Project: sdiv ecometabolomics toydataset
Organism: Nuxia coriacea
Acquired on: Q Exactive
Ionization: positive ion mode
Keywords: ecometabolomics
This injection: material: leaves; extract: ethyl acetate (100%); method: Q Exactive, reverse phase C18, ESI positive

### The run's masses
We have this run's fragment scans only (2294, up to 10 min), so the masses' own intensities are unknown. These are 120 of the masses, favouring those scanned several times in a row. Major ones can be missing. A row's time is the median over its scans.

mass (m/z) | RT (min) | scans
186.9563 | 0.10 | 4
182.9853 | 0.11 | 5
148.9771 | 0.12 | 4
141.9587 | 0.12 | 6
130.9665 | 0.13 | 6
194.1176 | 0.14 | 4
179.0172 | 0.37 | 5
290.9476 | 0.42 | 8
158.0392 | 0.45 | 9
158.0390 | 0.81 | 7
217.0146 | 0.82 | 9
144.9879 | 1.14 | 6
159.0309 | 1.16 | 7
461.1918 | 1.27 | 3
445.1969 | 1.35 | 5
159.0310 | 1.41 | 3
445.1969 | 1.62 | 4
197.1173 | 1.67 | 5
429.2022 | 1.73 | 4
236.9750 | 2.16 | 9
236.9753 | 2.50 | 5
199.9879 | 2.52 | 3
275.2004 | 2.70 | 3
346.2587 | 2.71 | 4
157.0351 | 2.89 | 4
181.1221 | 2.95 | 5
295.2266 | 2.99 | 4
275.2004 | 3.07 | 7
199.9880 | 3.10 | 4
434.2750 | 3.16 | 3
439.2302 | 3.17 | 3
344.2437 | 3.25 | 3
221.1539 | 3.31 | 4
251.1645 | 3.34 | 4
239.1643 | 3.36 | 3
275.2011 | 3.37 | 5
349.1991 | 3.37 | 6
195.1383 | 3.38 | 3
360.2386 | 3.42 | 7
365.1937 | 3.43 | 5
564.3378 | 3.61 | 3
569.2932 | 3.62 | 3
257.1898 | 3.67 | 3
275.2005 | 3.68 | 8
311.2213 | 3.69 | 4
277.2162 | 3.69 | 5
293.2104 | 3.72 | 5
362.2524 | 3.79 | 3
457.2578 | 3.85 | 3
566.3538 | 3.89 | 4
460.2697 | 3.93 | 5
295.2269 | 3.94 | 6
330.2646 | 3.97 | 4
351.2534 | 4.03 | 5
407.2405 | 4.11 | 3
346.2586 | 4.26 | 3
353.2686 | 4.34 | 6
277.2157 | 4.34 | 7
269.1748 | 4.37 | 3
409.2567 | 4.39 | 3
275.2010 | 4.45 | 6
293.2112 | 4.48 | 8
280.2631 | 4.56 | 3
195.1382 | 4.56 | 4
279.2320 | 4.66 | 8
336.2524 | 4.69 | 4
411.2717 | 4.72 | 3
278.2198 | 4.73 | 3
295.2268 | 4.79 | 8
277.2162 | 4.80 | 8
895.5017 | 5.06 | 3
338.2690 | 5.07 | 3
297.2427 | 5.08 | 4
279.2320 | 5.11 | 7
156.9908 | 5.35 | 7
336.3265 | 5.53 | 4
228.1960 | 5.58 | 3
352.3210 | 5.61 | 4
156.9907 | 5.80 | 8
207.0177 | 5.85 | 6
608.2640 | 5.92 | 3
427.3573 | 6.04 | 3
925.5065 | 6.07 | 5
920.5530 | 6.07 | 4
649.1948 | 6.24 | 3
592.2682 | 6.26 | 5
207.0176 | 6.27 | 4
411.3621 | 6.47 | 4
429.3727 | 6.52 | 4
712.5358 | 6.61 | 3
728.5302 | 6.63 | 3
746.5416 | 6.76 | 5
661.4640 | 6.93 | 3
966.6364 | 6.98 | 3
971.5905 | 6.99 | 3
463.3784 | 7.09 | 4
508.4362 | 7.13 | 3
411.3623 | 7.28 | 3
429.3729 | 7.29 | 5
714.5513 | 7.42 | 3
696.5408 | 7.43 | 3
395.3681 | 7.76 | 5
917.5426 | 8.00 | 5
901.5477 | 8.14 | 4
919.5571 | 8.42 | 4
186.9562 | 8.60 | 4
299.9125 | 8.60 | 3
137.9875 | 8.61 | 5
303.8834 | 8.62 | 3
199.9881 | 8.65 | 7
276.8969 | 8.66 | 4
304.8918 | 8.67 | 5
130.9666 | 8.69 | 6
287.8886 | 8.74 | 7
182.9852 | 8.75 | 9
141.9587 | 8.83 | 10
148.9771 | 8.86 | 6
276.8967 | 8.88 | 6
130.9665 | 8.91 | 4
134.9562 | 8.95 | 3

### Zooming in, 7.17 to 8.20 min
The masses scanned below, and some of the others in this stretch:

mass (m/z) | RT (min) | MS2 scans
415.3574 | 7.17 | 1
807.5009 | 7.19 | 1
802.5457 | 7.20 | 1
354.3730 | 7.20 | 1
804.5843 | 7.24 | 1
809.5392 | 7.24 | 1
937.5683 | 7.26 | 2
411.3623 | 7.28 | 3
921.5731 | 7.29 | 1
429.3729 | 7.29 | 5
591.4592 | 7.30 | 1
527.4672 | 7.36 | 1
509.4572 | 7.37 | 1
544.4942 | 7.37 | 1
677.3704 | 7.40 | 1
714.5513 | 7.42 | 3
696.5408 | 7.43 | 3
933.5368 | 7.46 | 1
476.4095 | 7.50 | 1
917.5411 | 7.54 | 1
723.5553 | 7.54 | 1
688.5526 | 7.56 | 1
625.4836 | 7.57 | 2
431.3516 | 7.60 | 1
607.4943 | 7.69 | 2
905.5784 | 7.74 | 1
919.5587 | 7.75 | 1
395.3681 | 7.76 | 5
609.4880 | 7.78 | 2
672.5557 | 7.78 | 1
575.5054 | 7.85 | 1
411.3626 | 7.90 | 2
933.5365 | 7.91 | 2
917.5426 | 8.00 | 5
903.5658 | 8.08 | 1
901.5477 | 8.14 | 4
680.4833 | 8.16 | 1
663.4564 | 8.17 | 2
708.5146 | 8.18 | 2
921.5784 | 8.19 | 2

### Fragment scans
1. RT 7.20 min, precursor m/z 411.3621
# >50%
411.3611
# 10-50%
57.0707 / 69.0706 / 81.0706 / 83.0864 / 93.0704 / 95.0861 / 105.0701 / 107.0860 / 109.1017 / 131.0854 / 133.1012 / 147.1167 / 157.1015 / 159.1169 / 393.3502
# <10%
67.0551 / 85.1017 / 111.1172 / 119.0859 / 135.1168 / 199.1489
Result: Composition C29H47O+; not identified further. Estimated probability 1.00. Likely class: Steroids and steroid derivatives.
Assigned peaks: 57.0707 C4H9+ | 67.0551 C5H7+ | 69.0706 C5H9+ | 81.0706 C6H9+ | 83.0864 C6H11+ | 85.1017 C6H13+ | 93.0704 C7H9+ | 95.0861 C7H11+ | 105.0701 C8H9+ | 107.0860 C8H11+ | 109.1017 C8H13+ | 111.1172 C8H15+ | 119.0859 C9H11+ | 131.0854 C10H11+ | 133.1012 C10H13+ | 135.1168 C10H15+ | 147.1167 C11H15+ | 157.1015 C12H13+ | 159.1169 C12H15+ | 199.1489 C15H19+ | 411.3611 C29H47O+ precursor

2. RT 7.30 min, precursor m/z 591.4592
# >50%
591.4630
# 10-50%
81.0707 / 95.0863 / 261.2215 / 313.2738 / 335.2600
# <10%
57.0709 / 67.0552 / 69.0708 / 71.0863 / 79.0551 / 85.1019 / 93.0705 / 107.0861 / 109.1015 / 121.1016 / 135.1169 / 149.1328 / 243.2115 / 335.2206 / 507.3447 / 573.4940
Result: Low-mass fragments fit 149.1328 C11H17+, 135.1169 C10H15+, 121.1016 C9H13+, 109.1015 C8H13+, 107.0861 C8H11+, 95.0863 C7H11+, 93.0705 C7H9+, 85.1019 C6H13+, 81.0707 C6H9+, 79.0551 C6H7+, 71.0863 C5H11+, 69.0708 C5H9+, 67.0552 C5H7+, 57.0709 C4H9+. Candidate ion formulas, none certain: C36H63O6+ 0.10. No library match.

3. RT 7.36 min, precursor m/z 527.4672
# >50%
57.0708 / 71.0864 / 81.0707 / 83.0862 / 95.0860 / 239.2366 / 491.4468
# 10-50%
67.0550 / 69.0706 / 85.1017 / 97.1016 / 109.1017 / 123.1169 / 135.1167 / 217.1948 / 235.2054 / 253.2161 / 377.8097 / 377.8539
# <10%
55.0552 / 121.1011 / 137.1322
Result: C32H63O5+; most likely C32H62O5 as [M+H]+. No structure assigned. Estimated probability 0.77.
Assigned peaks: 55.0552 C4H7+ | 57.0708 C4H9+ | 67.0550 C5H7+ | 69.0706 C5H9+ | 71.0864 C5H11+ | 81.0707 C6H9+ | 83.0862 C6H11+ | 85.1017 C6H13+ | 95.0860 C7H11+ | 97.1016 C7H13+ | 109.1017 C8H13+ | 121.1011 C9H13+ | 123.1169 C9H15+ | 135.1167 C10H15+ | 137.1322 C10H17+ | 217.1948 C16H25+ | 235.2054 C16H27O+ | 239.2366 C16H31O+ | 253.2161 C16H29O2+ | 491.4468 C32H59O3+ (loss of 2 H2O)

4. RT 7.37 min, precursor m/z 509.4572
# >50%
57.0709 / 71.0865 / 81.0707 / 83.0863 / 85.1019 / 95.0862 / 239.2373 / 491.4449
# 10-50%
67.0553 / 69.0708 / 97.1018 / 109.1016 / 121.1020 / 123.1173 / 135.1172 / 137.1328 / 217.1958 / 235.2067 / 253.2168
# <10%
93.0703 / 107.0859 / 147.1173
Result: Comes out with scan 3, and together they fit one molecule, C32H62O5, as [M+H]+ there and [M+H-H2O]+ here. So this ion is probably C32H61O4+.
Assigned peaks: 57.0709 C4H9+ | 67.0553 C5H7+ | 69.0708 C5H9+ | 71.0865 C5H11+ | 81.0707 C6H9+ | 83.0863 C6H11+ | 85.1019 C6H13+ | 93.0703 C7H9+ | 95.0862 C7H11+ | 97.1018 C7H13+ | 107.0859 C8H11+ | 109.1016 C8H13+ | 121.1020 C9H13+ | 123.1173 C9H15+ | 135.1172 C10H15+ | 137.1328 C10H17+ | 147.1173 C11H15+ | 217.1958 C16H25+ | 235.2067 C16H27O+ | 239.2373 C16H31O+ | 253.2168 C16H29O2+

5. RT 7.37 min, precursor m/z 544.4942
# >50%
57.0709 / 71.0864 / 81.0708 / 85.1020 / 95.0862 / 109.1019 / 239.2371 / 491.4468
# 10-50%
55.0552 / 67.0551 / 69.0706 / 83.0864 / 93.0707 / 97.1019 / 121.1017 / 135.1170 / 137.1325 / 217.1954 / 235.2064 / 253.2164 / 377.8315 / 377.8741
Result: Appears at about the same time as scan 3, and together they fit one molecule, C32H62O5, as [M+H]+ there and [M+NH4]+ here. So this ion is probably C32H66NO5+.
Assigned peaks: 55.0552 C4H7+ | 57.0709 C4H9+ | 67.0551 C5H7+ | 69.0706 C5H9+ | 71.0864 C5H11+ | 81.0708 C6H9+ | 83.0864 C6H11+ | 85.1020 C6H13+ | 93.0707 C7H9+ | 95.0862 C7H11+ | 97.1019 C7H13+ | 109.1019 C8H13+ | 121.1017 C9H13+ | 135.1170 C10H15+ | 137.1325 C10H17+ | 217.1954 C16H25+ | 235.2064 C16H27O+ | 239.2371 C16H31O+ | 253.2164 C16H29O2+ | 491.4468 C32H59O3+ (loss of 2 H2O + NH3)

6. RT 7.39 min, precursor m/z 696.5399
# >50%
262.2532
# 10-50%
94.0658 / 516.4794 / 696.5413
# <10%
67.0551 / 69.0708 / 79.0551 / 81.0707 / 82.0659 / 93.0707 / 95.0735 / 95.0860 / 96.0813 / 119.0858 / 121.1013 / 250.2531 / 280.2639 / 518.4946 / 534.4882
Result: Composition C40H74NO8+; not identified further. Estimated probability 1.00. Likely class: Sphingolipids.
Assigned peaks: 67.0551 C5H7+ | 69.0708 C5H9+ | 79.0551 C6H7+ | 81.0707 C6H9+ | 82.0659 C5H8N+ | 93.0707 C7H9+ | 94.0658 C6H8N+ | 95.0860 C7H11+ | 96.0813 C6H10N+ | 119.0858 C9H11+ | 121.1013 C9H13+ | 250.2531 C17H32N+ | 262.2532 C18H32N+ | 280.2639 C18H34NO+ | 516.4794 C34H62NO2+ | 518.4946 C34H64NO2+ | 534.4882 C34H64NO3+ | 696.5413 C40H74NO8+ precursor

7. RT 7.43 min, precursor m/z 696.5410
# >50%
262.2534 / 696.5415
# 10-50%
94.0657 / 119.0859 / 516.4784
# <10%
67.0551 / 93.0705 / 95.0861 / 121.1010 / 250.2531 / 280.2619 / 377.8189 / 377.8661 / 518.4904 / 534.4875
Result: Composition C40H74NO8+; not identified further. Estimated probability 1.00. Likely class: Sphingolipids.
Assigned peaks: 67.0551 C5H7+ | 93.0705 C7H9+ | 94.0657 C6H8N+ | 95.0861 C7H11+ | 119.0859 C9H11+ | 121.1010 C9H13+ | 250.2531 C17H32N+ | 262.2534 C18H32N+ | 516.4784 C34H62NO2+ | 534.4875 C34H64NO3+ | 696.5415 C40H74NO8+ precursor

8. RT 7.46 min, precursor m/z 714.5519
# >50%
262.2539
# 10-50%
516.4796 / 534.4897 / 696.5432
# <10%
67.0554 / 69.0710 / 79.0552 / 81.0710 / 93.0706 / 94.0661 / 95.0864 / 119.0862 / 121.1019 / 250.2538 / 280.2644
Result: A weak lead: HexCer 34:2;O3, C40H75NO9, [M+H]+. Estimated probability 0.62.
Assigned peaks: 67.0554 C5H7+ | 69.0710 C5H9+ | 79.0552 C6H7+ | 81.0710 C6H9+ | 93.0706 C7H9+ | 94.0661 C6H8N+ | 95.0864 C7H11+ | 119.0862 C9H11+ | 121.1019 C9H13+ | 250.2538 C17H32N+ | 262.2539 C18H32N+ | 280.2644 C18H34NO+ | 516.4796 C34H62NO2+ | 534.4897 C34H64NO3+ | 696.5432 C40H74NO8+ (loss of H2O)

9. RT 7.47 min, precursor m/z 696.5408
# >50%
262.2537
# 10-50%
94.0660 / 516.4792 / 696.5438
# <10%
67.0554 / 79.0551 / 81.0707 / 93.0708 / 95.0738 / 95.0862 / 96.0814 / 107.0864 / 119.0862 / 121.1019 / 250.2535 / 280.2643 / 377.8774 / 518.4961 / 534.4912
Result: Appears at about the same time as scan 8, and the two masses fit one molecule, C40H75NO9, as [M+H]+ there and [M+H-H2O]+ here. The ion is then C40H74NO8+.
Assigned peaks: 67.0554 C5H7+ | 79.0551 C6H7+ | 81.0707 C6H9+ | 93.0708 C7H9+ | 94.0660 C6H8N+ | 95.0862 C7H11+ | 96.0814 C6H10N+ | 107.0864 C8H11+ | 119.0862 C9H11+ | 121.1019 C9H13+ | 250.2535 C17H32N+ | 262.2537 C18H32N+ | 280.2643 C18H34NO+ | 516.4792 C34H62NO2+ | 518.4961 C34H64NO2+ | 534.4912 C34H64NO3+ | 696.5438 C40H74NO8+ precursor

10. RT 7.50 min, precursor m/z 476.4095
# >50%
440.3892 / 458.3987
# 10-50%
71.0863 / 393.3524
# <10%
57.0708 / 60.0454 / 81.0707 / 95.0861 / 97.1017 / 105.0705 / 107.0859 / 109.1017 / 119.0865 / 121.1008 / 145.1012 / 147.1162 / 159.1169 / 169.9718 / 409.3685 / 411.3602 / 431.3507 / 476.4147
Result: Composition C30H54NO3+; not identified further. Estimated probability 0.98.
Assigned peaks: 57.0708 C4H9+ | 60.0454 C2H6NO+ | 71.0863 C5H11+ | 81.0707 C6H9+ | 95.0861 C7H11+ | 97.1017 C7H13+ | 105.0705 C8H9+ | 107.0859 C8H11+ | 109.1017 C8H13+ | 119.0865 C9H11+ | 121.1008 C9H13+ | 145.1012 C11H13+ | 159.1169 C12H15+ | 393.3524 C29H45+ | 409.3685 C26H49O3+ (loss of C4H5N) | 440.3892 C30H50NO+ (loss of 2 H2O) | 458.3987 C30H52NO2+ (loss of H2O) | 476.4147 C30H54NO3+ precursor

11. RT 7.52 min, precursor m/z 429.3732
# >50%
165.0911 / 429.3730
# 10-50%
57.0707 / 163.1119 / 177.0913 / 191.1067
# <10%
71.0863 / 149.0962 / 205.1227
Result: Composition C29H49O2+; not identified further. Estimated probability 0.99.
Structure candidates, most likely first: Cc1c(C)c2c(c(C)c1O)C=CC(C)(CCCC(C)CCCC(C)CCCC(C)C)O2 as [M+H]+: 12% | Tocopherylquinone, CC1=C(C)C(=O)C(CCC(C)(O)CCCC(C)CCCC(C)CCCC(C)C)=C(C)C1=O as [M+H-H2O]+: 9% | Cc1c(C)c2c(c(C)c1O)CCC(C)(CCCC(C)CCCC(C)CCCC(C)(C)O)O2 as [M+H-H2O]+: 4% | 13-hydroxy-alpha-tocopherol, Cc1c(C)c2c(c(C)c1O)CCC(C)(CCCC(C)CCCC(C)CCCC(C)CO)O2 as [M+H-H2O]+: 3% | none of these: 72%
Assigned peaks: 57.0707 C4H9+ | 71.0863 C5H11+ | 149.0962 C10H13O+ | 163.1119 C11H15O+ | 165.0911 C10H13O2+ | 177.0913 C11H13O2+ | 191.1067 C12H15O2+ | 205.1227 C13H17O2+ | 429.3730 C29H49O2+ precursor

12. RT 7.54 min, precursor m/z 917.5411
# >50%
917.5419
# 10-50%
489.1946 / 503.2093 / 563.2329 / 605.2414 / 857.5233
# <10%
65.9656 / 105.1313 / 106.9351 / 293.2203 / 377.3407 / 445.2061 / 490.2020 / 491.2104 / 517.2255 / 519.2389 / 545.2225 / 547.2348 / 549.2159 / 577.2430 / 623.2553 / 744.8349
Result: Best ion formula, uncertain: C55H73N4O8+. Estimated probability 0.55.
Assigned peaks: 293.2203 C12H29N4O4+ | 445.2061 C29H25N4O+ | 549.2159 C32H29N4O5+ | 563.2329 C33H31N4O5+ | 577.2430 C31H35N3O8+• | 605.2414 C35H33N4O6+ | 623.2553 C35H35N4O7+ | 857.5233 C53H69N4O6+ (loss of C2H4O2) | 917.5419 C55H73N4O8+ precursor

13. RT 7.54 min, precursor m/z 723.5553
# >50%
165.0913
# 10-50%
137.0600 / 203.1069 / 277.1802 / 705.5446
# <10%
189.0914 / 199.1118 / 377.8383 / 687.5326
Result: Candidate ion formulas, none certain: C46H75O6+ 0.84; C41H75N2O8+ 0.14. Top candidate: [M+H]+ of C46H74O6. Assuming C46H75O6+: fragments: 705.5446 C46H73O5+, 277.1802 C17H25O3+, 203.1069 C13H15O2+, 199.1118 C14H15O+, 189.0914 C12H13O2+, 165.0913 C10H13O2+, 137.0600 C8H9O2+. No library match.

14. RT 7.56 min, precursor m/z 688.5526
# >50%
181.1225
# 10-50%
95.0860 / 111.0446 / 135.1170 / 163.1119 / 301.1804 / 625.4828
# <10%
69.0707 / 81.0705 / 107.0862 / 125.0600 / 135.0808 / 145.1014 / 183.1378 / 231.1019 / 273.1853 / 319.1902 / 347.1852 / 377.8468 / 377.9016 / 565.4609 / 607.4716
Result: Candidate ion formulas, none certain: C42H74NO6+ 0.63. Top candidate: [M+NH4]+ of C42H70O6. Assuming C42H74NO6+: assigned product ions: 625.4828 C40H65O5+, 607.4716 C40H63O4+, 347.1852 C20H27O5+, 319.1902 C19H27O4+, 301.1804 C19H25O3+, 273.1853 C18H25O2+, 231.1019 C14H15O3+, 183.1378 C11H19O2+, 181.1225 C11H17O2+, 163.1119 C11H15O+, 145.1014 C11H13+, 135.1170 C10H15+, 135.0808 C9H11O+, 125.0600 C7H9O2+, 111.0446 C6H7O2+, 107.0862 C8H11+, 95.0860 C7H11+, 81.0705 C6H9+, 69.0707 C5H9+. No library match.

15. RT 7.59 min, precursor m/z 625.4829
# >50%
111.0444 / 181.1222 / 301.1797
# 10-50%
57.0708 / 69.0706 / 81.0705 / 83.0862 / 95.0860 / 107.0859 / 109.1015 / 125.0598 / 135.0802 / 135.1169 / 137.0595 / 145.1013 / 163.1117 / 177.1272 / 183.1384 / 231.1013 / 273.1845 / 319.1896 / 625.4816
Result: Best ion formula, uncertain: C40H65O5+. A better scan would help confirm this. Estimated probability 0.84.
Assigned peaks: 57.0708 C4H9+ | 69.0706 C5H9+ | 81.0705 C6H9+ | 83.0862 C6H11+ | 95.0860 C7H11+ | 107.0859 C8H11+ | 109.1015 C8H13+ | 111.0444 C6H7O2+ | 125.0598 C7H9O2+ | 135.0802 C9H11O+ | 135.1169 C10H15+ | 137.0595 C8H9O2+ | 145.1013 C11H13+ | 163.1117 C11H15O+ | 177.1272 C12H17O+ | 181.1222 C11H17O2+ | 183.1384 C11H19O2+ | 231.1013 C14H15O3+ | 273.1845 C18H25O2+ | 301.1797 C19H25O3+ | 625.4816 C40H65O5+ precursor

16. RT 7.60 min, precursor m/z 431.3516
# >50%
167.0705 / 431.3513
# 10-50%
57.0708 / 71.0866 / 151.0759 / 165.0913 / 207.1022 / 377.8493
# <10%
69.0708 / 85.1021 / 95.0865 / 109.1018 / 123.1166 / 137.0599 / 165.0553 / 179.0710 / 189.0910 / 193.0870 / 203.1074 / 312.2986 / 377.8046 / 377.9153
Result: C28H47O3+; most likely C28H46O3 as [M+H]+. No structure assigned. Estimated probability 0.73.
Structure candidates for C28H46O3 [M+H]+, most likely first: CC(=CCC1=C(O)C(C)=C(C)C(=O)C1=O)CCCC(C)CCCC(C)CCCC(C)C: 25% | CC1=C(C)C2=C(CCC(C)(CCCC(C)CCCC(C)CCCC(C)C)O2)C(=O)C1=O: 19% | 2-hexadecyl-2,7,8-trimethyl-3,4-dihydrochromene-5,6-dione, CCCCCCCCCCCCCCCCC1(C)CCC2=C(O1)C(C)=C(C)C(=O)C2=O: 3% | none of these: 53%
Assigned peaks: 57.0708 C4H9+ | 69.0708 C5H9+ | 71.0866 C5H11+ | 85.1021 C6H13+ | 95.0865 C7H11+ | 109.1018 C8H13+ | 123.1166 C9H15+ | 137.0599 C8H9O2+ | 151.0759 C9H11O2+ | 165.0553 C9H9O3+ | 165.0913 C10H13O2+ | 167.0705 C9H11O3+ | 179.0710 C10H11O3+ | 189.0910 C12H13O2+ | 193.0870 C11H13O3+ | 203.1074 C13H15O2+ | 207.1022 C12H15O3+ | 431.3513 C28H47O3+ precursor

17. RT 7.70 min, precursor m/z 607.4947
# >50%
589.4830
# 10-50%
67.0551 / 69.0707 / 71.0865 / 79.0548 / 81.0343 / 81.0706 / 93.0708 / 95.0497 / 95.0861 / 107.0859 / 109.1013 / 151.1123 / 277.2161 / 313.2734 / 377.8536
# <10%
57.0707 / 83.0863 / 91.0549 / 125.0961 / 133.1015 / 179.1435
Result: Best ion formula, uncertain: C37H67O6+.
Assigned peaks: 57.0707 C4H9+ | 67.0551 C5H7+ | 69.0707 C5H9+ | 71.0865 C5H11+ | 79.0548 C6H7+ | 81.0343 C5H5O+ | 81.0706 C6H9+ | 83.0863 C6H11+ | 91.0549 C7H7+ | 93.0708 C7H9+ | 95.0497 C6H7O+ | 95.0861 C7H11+ | 107.0859 C8H11+ | 109.1013 C8H13+ | 125.0961 C8H13O+ | 133.1015 C10H13+ | 151.1123 C10H15O+ | 179.1435 C12H19O+ | 277.2161 C18H29O2+ | 313.2734 C19H37O3+ | 589.4830 C37H65O5+ (loss of H2O)

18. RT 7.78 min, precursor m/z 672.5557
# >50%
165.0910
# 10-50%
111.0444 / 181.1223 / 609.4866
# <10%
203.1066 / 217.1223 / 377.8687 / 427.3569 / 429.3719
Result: Best ion formula, uncertain: C42H74NO5+. Estimated probability 0.66.
Assigned peaks: 111.0444 C6H7O2+ | 165.0910 C10H13O2+ | 181.1223 C11H17O2+ | 203.1066 C13H15O2+ | 217.1223 C14H17O2+ | 427.3569 C29H47O2+ | 429.3719 C29H49O2+

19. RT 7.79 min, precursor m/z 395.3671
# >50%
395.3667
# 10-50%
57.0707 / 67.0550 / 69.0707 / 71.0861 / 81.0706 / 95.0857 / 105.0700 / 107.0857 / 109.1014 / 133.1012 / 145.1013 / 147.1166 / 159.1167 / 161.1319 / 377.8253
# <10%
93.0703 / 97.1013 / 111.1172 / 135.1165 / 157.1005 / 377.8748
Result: C29H47+; most likely C29H50O2 as [M+H-2H2O]+. No structure assigned. Estimated probability 0.85.
Assigned peaks: 57.0707 C4H9+ | 67.0550 C5H7+ | 69.0707 C5H9+ | 71.0861 C5H11+ | 81.0706 C6H9+ | 93.0703 C7H9+ | 95.0857 C7H11+ | 97.1013 C7H13+ | 105.0700 C8H9+ | 107.0857 C8H11+ | 109.1014 C8H13+ | 111.1172 C8H15+ | 133.1012 C10H13+ | 135.1165 C10H15+ | 145.1013 C11H13+ | 147.1166 C11H15+ | 159.1167 C12H15+ | 395.3667 C29H47+ precursor

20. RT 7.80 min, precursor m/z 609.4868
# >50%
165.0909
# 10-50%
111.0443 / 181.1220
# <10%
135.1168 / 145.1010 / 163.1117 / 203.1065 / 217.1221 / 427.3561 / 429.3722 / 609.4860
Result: Best ion formula, uncertain: C40H65O4+. A better scan would help confirm this. Estimated probability 0.80.
Assigned peaks: 111.0443 C6H7O2+ | 135.1168 C10H15+ | 145.1010 C11H13+ | 163.1117 C11H15O+ | 165.0909 C10H13O2+ | 181.1220 C11H17O2+ | 203.1065 C13H15O2+ | 217.1221 C14H17O2+ | 429.3722 C29H49O2+ | 609.4860 C40H65O4+ precursor

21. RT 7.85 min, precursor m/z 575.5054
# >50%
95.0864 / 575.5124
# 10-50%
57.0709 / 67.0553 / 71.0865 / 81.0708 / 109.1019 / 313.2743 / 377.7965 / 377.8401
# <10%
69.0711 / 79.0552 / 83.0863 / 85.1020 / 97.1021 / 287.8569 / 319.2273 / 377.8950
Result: Low-mass fragments fit 109.1019 C8H13+, 97.1021 C7H13+, 95.0864 C7H11+, 85.1020 C6H13+, 83.0863 C6H11+, 81.0708 C6H9+, 79.0552 C6H7+, 71.0865 C5H11+, 69.0711 C5H9+, 67.0553 C5H7+, 57.0709 C4H9+. Formula: undetermined. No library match.

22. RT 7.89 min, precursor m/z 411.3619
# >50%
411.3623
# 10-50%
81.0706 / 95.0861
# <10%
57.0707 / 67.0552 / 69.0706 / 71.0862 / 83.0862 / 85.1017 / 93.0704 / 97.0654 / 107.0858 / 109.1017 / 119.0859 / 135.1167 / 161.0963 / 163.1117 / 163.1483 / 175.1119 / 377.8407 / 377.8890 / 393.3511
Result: Best ion formula, uncertain: C29H47O+. Estimated probability 0.87.
Assigned peaks: 57.0707 C4H9+ | 67.0552 C5H7+ | 69.0706 C5H9+ | 71.0862 C5H11+ | 81.0706 C6H9+ | 83.0862 C6H11+ | 85.1017 C6H13+ | 93.0704 C7H9+ | 95.0861 C7H11+ | 97.0654 C6H9O+ | 107.0858 C8H11+ | 109.1017 C8H13+ | 119.0859 C9H11+ | 135.1167 C10H15+ | 161.0963 C11H13O+ | 163.1117 C11H15O+ | 163.1483 C12H19+ | 175.1119 C12H15O+ | 393.3511 C29H45+ (loss of H2O) | 411.3623 C29H47O+ precursor

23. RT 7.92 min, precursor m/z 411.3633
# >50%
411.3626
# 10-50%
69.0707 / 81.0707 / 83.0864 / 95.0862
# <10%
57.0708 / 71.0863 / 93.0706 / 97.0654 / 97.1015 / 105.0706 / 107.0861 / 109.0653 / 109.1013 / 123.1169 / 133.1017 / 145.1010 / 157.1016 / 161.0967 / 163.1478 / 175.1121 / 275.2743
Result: C29H47O+; most likely C29H46O as [M+H]+. No structure assigned. Estimated probability 0.78.
Structure candidates for C29H46O [M+H]+, most likely first: Stigmasta-4,6-dien-3-one, CCC(CCC(C)C1CCC2C3C=CC4=CC(=O)CCC4(C)C3CCC12C)C(C)C: 40% | Stigmasta-3,5-dien-7-one, CCC(CCC(C)C1CCC2C3C(=O)C=C4C=CCCC4(C)C3CCC12C)C(C)C: 6% | CCC(CCC(C)C1CCC2C3CC(=O)C4=CC=CCC4(C)C3CCC12C)C(C)C: 4% | none of these: 50%
Assigned peaks: 57.0708 C4H9+ | 69.0707 C5H9+ | 71.0863 C5H11+ | 81.0707 C6H9+ | 83.0864 C6H11+ | 93.0706 C7H9+ | 95.0862 C7H11+ | 97.0654 C6H9O+ | 97.1015 C7H13+ | 105.0706 C8H9+ | 107.0861 C8H11+ | 109.0653 C7H9O+ | 109.1013 C8H13+ | 123.1169 C9H15+ | 133.1017 C10H13+ | 145.1010 C11H13+ | 157.1016 C12H13+ | 161.0967 C11H13O+ | 175.1121 C12H15O+ | 275.2743 C20H35+ | 411.3626 C29H47O+ precursor

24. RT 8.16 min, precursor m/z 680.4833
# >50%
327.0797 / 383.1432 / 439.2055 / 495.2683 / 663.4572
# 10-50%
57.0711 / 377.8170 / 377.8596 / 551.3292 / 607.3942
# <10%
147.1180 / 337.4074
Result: [M+NH4]+ of C42H63O4P, probably Tris(2,4-di-tert-butylphenyl)phosphate, CC(C)(C)c1ccc(OP(=O)(Oc2ccc(C(C)(C)C)cc2C(C)(C)C)Oc2ccc(C(C)(C)C)cc2C(C)(C)C)c(C(C)(C)C)c1. Estimated probability 0.82.
Structure candidates for C42H63O4P [M+NH4]+, most likely first: Tris(2,4-di-tert-butylphenyl)phosphate, CC(C)(C)c1ccc(OP(=O)(Oc2ccc(C(C)(C)C)cc2C(C)(C)C)Oc2ccc(C(C)(C)C)cc2C(C)(C)C)c(C(C)(C)C)c1: 82% | none of these: 18%
Assigned peaks: 57.0711 C4H9+ | 147.1180 C11H15+ | 327.0797 C18H16O4P+ | 383.1432 C22H24O4P+ | 439.2055 C26H32O4P+ | 495.2683 C30H40O4P+ | 551.3292 C34H48O4P+ | 607.3942 C38H56O4P+ (loss of C4H11N) | 663.4572 C42H64O4P+ (loss of NH3)

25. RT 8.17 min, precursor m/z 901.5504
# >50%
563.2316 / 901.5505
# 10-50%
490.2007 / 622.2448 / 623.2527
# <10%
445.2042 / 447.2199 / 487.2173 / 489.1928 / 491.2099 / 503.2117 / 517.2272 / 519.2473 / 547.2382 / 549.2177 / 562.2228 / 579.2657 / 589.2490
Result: Best ion formula, uncertain: C55H73N4O7+. Estimated probability 0.64.
Structure candidates for C55H72N4O7 [M+H]+, most likely first: C=CC1=C(C)C2=NC1=CC1=NC(=C(CC)C1=CO)C=c1[nH]c3c(c1C)C(=O)C(O)(C(=O)OC)C=3C1=NC(=C2)C(C)C1CCC(=O)OCC=C(C)CCCC(C)CCCC(C)CCCC(C)C: 50% | none of these: 50%
Assigned peaks: 547.2382 C33H31N4O4+ | 549.2177 C32H29N4O5+ | 562.2228 C35H32NO6+ | 563.2316 C33H31N4O5+ | 579.2657 C34H35N4O5+ | 589.2490 C35H33N4O5+ | 622.2448 C35H34N4O7+• | 623.2527 C35H35N4O7+ | 901.5505 C55H73N4O7+ precursor

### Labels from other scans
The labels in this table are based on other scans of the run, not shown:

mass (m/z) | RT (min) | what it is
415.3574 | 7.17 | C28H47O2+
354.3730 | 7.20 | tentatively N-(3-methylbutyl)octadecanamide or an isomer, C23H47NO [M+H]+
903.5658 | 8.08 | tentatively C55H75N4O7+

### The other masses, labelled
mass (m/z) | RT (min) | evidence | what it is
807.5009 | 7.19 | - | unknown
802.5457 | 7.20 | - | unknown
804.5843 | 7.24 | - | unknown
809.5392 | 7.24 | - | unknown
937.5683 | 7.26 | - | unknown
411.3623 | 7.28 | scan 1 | C29H47O+
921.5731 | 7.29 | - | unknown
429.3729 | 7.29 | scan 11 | C29H49O2+
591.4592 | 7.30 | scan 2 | unknown
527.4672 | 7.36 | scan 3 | probably C32H62O5 [M+H]+
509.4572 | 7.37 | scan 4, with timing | probably [M+H-H2O]+ of the molecule that gives 527.4672 (C32H62O5)
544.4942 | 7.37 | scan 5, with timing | probably [M+NH4]+ of the molecule that gives 527.4672 (C32H62O5)
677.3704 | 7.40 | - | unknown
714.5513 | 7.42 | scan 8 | tentatively HexCer 34:2;O3, C40H75NO9 [M+H]+
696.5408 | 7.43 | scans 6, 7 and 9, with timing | probably [M+H-H2O]+ of the molecule that gives 714.5513 (tentatively HexCer 34:2;O3)
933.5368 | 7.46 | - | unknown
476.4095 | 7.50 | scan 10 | C30H54NO3+
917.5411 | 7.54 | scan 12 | tentatively C55H73N4O8+
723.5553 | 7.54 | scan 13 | unknown
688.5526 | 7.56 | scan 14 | unknown
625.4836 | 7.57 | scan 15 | tentatively C40H65O5+
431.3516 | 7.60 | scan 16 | probably C28H46O3 [M+H]+
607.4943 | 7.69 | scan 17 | tentatively C37H67O6+
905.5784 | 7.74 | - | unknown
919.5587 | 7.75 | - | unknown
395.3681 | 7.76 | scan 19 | probably C29H50O2 [M+H-2H2O]+
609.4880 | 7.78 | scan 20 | tentatively C40H65O4+
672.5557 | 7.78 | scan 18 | tentatively C42H74NO5+
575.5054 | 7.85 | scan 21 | unknown
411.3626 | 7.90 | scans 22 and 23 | probably C29H46O [M+H]+
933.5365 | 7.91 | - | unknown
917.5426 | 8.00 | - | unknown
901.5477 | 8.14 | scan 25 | tentatively C55H73N4O7+
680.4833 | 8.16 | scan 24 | likely Tris(2,4-di-tert-butylphenyl)phosphate, C42H63O4P [M+NH4]+, usually a lab contaminant
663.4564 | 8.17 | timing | probably [M+H]+ of the molecule that gives 680.4833 (likely Tris(2,4-di-tert-butylphenyl)phosphate), usually a lab contaminant
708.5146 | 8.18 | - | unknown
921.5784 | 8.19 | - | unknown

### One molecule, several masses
- At 7.36 min, 3 masses probably come from one molecule, C32H62O5: 527.4672 [M+H]+, 544.4942 [M+NH4]+ and 509.4572 [M+H-H2O]+.
- At 7.42 min, 2 masses probably come from one molecule, tentatively HexCer 34:2;O3 (C40H75NO9): 714.5513 [M+H]+ and 696.5408 [M+H-H2O]+.
- At 8.16 min, 2 masses probably come from one molecule, likely Tris(2,4-di-tert-butylphenyl)phosphate (C42H63O4P), usually a lab contaminant: 680.4833 [M+NH4]+ and 663.4564 [M+H]+.